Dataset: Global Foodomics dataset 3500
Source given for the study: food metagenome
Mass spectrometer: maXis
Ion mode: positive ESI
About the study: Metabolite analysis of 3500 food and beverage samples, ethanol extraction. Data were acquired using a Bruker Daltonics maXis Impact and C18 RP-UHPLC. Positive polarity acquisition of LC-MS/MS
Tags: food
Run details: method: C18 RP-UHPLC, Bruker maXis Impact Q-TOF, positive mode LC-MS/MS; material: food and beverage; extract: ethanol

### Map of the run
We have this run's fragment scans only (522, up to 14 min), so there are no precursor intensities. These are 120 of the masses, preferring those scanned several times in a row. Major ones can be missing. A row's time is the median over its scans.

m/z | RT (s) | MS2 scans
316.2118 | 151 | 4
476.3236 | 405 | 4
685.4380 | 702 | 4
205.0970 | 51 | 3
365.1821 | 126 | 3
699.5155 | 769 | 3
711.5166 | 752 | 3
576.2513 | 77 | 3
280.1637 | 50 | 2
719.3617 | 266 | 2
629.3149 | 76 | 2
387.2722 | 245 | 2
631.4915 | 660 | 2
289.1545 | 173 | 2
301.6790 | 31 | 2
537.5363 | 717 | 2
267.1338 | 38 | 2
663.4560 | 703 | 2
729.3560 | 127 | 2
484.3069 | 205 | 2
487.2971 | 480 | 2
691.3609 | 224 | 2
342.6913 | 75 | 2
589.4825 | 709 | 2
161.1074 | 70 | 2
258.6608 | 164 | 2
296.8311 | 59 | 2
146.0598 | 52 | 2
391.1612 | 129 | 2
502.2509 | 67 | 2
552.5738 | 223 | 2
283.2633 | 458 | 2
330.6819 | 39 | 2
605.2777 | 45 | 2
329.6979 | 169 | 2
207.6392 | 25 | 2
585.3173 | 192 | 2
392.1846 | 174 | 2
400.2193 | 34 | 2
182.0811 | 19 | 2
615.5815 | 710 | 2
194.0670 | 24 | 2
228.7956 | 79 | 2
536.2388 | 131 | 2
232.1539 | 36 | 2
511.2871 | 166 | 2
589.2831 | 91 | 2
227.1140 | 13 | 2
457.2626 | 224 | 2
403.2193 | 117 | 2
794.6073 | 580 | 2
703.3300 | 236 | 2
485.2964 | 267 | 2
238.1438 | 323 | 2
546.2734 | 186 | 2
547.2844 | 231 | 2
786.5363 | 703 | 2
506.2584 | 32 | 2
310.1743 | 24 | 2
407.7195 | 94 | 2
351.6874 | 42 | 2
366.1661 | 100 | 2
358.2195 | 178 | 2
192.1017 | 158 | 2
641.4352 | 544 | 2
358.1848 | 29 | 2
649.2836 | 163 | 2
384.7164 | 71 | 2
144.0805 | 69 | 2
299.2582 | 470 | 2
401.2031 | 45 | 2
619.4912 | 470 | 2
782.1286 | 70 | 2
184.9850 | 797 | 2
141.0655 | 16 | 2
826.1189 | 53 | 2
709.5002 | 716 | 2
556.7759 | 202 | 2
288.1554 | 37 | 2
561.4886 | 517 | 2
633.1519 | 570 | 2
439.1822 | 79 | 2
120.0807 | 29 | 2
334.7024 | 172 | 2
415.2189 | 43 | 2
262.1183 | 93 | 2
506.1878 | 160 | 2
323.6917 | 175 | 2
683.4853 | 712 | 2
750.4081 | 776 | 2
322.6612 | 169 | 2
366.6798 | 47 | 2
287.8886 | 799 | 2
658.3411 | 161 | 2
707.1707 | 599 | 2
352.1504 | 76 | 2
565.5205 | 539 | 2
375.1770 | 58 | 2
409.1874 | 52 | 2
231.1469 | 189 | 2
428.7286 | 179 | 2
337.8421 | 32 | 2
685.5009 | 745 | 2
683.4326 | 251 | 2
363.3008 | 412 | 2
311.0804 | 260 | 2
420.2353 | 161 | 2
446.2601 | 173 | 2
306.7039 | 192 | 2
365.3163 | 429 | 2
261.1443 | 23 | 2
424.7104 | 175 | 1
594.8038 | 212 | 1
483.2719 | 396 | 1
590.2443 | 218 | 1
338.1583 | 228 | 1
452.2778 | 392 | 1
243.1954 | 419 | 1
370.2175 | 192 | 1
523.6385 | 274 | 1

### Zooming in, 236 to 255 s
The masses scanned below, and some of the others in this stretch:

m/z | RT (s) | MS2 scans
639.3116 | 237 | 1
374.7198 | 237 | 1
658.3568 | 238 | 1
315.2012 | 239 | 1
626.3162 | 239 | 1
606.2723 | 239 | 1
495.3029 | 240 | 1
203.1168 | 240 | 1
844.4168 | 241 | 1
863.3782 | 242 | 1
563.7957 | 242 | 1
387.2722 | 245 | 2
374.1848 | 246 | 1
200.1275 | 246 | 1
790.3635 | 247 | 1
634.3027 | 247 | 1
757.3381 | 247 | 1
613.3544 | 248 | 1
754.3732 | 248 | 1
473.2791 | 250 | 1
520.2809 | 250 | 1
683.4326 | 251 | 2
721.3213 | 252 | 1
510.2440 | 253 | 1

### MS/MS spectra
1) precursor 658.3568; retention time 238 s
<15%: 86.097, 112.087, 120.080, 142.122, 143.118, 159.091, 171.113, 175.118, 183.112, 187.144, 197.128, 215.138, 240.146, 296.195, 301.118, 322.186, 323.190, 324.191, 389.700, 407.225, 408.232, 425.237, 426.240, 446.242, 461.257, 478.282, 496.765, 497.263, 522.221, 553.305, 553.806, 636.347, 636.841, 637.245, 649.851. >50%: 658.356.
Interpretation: Fragments with one fitting formula: 159.091 C10H11N2+, 120.080 C8H10N+, 112.087 C5H10N3+, 86.097 C5H12N+. Often a marker: 86.097 (leucine or isoleucine immonium); isomers are possible. Formula: undetermined. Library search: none.

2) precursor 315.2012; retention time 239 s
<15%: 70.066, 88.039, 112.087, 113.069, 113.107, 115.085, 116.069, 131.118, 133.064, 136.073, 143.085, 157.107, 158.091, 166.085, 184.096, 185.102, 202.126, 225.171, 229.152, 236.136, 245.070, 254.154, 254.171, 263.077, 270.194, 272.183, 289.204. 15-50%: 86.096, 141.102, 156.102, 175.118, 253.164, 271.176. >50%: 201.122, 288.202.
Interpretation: Fragments with one fitting formula: 156.102 C8H14NO2+, 113.107 C6H13N2+, 88.039 C3H6NO2+, 86.096 C5H12N+, 70.066 C4H8N+. Often a marker: 86.096 (leucine or isoleucine immonium); isomers are possible. Formula: undetermined. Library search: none.

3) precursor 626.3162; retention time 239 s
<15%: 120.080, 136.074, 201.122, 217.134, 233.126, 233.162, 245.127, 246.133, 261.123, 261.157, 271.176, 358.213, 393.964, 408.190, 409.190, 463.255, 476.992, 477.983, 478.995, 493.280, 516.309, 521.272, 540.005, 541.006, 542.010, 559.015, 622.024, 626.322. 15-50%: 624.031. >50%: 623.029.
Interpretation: Tentative composition C30H45N5NaO8+. This ion alone may not settle the call. Much of the strong signal is not assigned to this ion.

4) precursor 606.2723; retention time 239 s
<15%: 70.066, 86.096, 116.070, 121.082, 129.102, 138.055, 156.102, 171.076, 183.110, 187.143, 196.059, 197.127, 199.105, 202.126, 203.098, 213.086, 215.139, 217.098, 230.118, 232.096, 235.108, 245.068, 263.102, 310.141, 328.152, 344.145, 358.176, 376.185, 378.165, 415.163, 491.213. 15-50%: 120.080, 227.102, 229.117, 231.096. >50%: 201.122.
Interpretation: Fragments with one fitting formula: 120.080 C8H10N+, 116.070 C5H10NO2+, 86.096 C5H12N+. Often a marker: 120.080 (phenylalanine immonium); isomers are possible. Formula: undetermined. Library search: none.

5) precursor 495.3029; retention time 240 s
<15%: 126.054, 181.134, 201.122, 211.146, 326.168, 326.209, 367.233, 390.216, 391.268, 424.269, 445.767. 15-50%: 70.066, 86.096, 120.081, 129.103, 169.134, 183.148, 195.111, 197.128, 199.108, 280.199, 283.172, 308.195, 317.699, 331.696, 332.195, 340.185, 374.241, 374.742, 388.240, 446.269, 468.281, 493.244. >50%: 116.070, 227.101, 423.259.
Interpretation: Fragments with one fitting formula: 120.081 C8H10N+, 116.070 C5H10NO2+, 86.096 C5H12N+. Often a marker: 120.081 (phenylalanine immonium), 86.096 (leucine or isoleucine immonium); isomers are possible. Formula: undetermined. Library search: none.

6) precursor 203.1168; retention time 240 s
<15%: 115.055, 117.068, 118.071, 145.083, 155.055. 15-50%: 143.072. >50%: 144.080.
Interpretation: [M+H]+, C12H14N2O, CC(=O)NCCc1c[nH]c2ccccc12, N-Acetyltryptamine [level 2]. (Organoheterocyclic compounds > Indoles and derivatives).
Peaks: 115.055 = C9H7+ (C3H8N2O lost); 143.072 = C10H9N+•; 144.080 = C10H10N+ from *CCc1c[nH]c2ccccc12

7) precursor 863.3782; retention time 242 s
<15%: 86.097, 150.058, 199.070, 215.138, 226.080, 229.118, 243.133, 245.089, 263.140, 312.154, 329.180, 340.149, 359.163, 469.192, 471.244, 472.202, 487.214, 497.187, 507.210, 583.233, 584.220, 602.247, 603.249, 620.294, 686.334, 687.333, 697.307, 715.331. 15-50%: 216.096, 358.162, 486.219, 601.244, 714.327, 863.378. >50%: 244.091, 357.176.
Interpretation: Tentative composition C35H59N8O15S+.
Peaks: 86.097 = C5H12N+; 215.138 = C10H19N2O3+; 243.133 = C11H19N2O4+; 863.378 = C35H59N8O15S+ precursor

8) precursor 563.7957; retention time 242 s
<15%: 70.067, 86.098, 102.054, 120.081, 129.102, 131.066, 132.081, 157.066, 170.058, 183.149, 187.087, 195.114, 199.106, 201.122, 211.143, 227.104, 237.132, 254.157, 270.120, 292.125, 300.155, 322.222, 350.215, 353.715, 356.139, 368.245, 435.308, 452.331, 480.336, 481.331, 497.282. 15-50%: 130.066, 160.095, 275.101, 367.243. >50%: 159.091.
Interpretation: Fragments with one fitting formula: 159.091 C10H11N2+, 132.081 C9H10N+, 130.066 C9H8N+, 120.081 C8H10N+, 102.054 C4H8NO2+. Often a marker: 159.091 (tryptophan immonium), 130.066 (indole methylene); isomers are possible. Formula: undetermined. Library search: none.

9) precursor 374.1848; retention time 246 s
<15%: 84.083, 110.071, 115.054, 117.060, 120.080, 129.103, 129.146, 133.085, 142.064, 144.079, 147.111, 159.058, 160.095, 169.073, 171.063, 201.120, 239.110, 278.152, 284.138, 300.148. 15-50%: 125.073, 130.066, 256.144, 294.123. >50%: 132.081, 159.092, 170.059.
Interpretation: Fragments with one fitting formula: 159.092 C10H11N2+, 142.064 C10H8N+, 132.081 C9H10N+, 130.066 C9H8N+, 120.080 C8H10N+, 115.054 C9H7+. Often a marker: 159.092 (tryptophan immonium), 130.066 (indole methylene); isomers are possible. Formula: undetermined. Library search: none.

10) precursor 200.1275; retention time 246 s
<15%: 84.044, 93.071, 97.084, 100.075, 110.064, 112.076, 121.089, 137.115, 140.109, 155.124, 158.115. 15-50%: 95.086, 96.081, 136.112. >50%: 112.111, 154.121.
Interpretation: Ion formula C10H18NO3+; adduct and structure open. A better scan would help confirm this.

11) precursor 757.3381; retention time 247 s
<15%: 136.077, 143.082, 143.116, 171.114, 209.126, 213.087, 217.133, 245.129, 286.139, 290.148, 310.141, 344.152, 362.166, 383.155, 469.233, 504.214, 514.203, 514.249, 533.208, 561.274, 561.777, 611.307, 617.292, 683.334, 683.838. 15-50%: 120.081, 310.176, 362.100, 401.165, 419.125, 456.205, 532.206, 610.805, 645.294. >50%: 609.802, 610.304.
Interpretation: Fragments with one fitting formula: 120.081 C8H10N+. Often a marker: 120.081 (phenylalanine immonium); isomers are possible. Formula: undetermined. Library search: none.

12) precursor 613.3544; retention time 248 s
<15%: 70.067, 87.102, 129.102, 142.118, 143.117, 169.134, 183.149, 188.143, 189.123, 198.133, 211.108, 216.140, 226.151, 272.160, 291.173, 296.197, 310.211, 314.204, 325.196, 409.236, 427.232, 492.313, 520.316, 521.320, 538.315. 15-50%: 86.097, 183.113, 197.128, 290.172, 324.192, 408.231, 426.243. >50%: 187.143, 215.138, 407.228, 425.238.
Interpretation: C28H49N6O9+; most likely C28H48N6O9 as [M+H]+. No structure assigned.
Peaks: 86.097 = C5H12N+; 169.134 = C9H17N2O+; 183.113 = C9H15N2O2+; 183.149 = C10H19N2O+; 187.143 = C9H19N2O2+; 189.123 = C8H17N2O3+; 197.128 = C10H17N2O2+; 215.138 = C10H19N2O3+; 226.151 = C6H20N5O4+; 290.172 = C12H24N3O5+; 296.197 = C15H26N3O3+; 324.192 = C16H26N3O4+; 425.238 = C20H33N4O6+; 538.315 = C27H44N3O8+ (CH5N3O lost)

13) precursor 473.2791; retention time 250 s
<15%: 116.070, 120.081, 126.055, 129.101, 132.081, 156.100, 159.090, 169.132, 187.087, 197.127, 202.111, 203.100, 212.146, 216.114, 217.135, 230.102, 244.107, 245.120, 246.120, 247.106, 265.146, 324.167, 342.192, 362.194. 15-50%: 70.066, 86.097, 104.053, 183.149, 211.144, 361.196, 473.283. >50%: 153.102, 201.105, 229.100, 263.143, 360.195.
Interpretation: C22H41N4O5S+; most likely C22H40N4O5S as [M+H]+. No structure assigned.
Chance of each structure for C22H40N4O5S [M+H]+: CCC(C)C(N)C(=O)N1CCCC1C(=O)NC(CCSC)C(=O)NC(CC(C)C)C(=O)O (in silico), p=0.04; CCC(C)C(N)C(=O)N1CCCC1C(=O)NC(CCSC)C(=O)NC(C(=O)O)C(C)CC (in silico), p=0.04; CCC(C)C(NC(=O)C(CCSC)NC(=O)C1CCCN1C(=O)C(N)CC(C)C)C(=O)O (in silico), p=0.03; other, p=0.89
Peaks: 70.066 = C4H8N+; 104.053 = C4H10NS+; 116.070 = C5H10NO2+; 120.081 = C8H10N+; 126.055 = C6H8NO2+; 132.081 = C9H10N+; 153.102 = C8H13N2O+; 183.149 = C10H19N2O+; 187.087 = C11H11N2O+; 201.105 = C9H17N2OS+; 211.144 = C11H19N2O2+; 229.100 = C10H17N2O2S+; 244.107 = C13H14N3O2+; 245.120 = C12H21O3S+; 360.195 = C16H30N3O4S+; 473.283 = C22H41N4O5S+ precursor

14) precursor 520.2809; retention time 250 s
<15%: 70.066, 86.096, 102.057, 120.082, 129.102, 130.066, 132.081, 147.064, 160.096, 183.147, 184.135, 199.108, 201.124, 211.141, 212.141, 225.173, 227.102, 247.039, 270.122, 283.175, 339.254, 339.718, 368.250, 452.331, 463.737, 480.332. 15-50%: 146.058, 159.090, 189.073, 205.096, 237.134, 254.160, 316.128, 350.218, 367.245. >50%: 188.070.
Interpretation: Fragments with one fitting formula: 132.081 C9H10N+, 86.096 C5H12N+. Formula: undetermined. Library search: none.

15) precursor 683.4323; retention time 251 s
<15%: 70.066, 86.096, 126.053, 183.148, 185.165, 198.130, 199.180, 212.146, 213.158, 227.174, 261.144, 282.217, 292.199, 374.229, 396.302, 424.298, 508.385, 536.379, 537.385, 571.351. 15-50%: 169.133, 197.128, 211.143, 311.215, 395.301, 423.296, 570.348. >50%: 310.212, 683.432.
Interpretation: C33H59N6O9+; most likely C33H58N6O9 as [M+H]+. No structure assigned. Class: Polypeptides.
Peaks: 169.133 = C9H17N2O+; 183.148 = C10H19N2O+; 197.128 = C10H17N2O2+; 199.180 = C11H23N2O+; 211.143 = C11H19N2O2+; 227.174 = C12H23N2O2+; 261.144 = C11H21N2O5+; 282.217 = C15H28N3O2+; 310.212 = C16H28N3O3+; 374.229 = C17H32N3O6+; 570.348 = C27H48N5O8+; 683.432 = C33H59N6O9+ precursor

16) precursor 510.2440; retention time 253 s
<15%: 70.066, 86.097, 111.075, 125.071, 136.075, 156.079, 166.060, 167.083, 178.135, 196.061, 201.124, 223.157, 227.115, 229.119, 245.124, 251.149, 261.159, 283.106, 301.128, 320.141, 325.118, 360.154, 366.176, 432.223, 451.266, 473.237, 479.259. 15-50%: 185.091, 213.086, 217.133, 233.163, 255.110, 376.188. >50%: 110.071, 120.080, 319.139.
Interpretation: Fragments with one fitting formula: 125.071 C6H9N2O+, 120.080 C8H10N+, 110.071 C5H8N3+, 86.097 C5H12N+. Often a marker: 120.080 (phenylalanine immonium), 110.071 (histidine immonium); isomers are possible. Formula: undetermined. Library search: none.

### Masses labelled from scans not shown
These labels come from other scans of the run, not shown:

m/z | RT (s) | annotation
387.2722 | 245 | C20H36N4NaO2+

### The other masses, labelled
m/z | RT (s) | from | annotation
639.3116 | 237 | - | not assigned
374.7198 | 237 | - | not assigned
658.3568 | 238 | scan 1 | not assigned
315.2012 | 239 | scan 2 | not assigned
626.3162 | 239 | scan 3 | tentatively C30H45N5NaO8+ (the spectrum may be mixed)
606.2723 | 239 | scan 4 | not assigned
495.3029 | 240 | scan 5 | not assigned
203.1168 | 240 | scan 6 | putatively N-Acetyltryptamine, C12H14N2O [M+H]+
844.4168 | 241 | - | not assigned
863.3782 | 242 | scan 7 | tentatively C35H59N8O15S+
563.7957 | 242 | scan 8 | not assigned
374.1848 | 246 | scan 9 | not assigned
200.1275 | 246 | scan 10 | probably C10H18NO3+
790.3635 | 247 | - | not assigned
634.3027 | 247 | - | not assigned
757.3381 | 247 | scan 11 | not assigned
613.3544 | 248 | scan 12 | probably C28H48N6O9 [M+H]+
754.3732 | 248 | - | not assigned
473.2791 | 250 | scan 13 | probably C22H40N4O5S [M+H]+
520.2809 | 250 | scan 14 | not assigned
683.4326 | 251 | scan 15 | probably C33H58N6O9 [M+H]+
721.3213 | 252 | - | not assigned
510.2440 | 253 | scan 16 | not assigned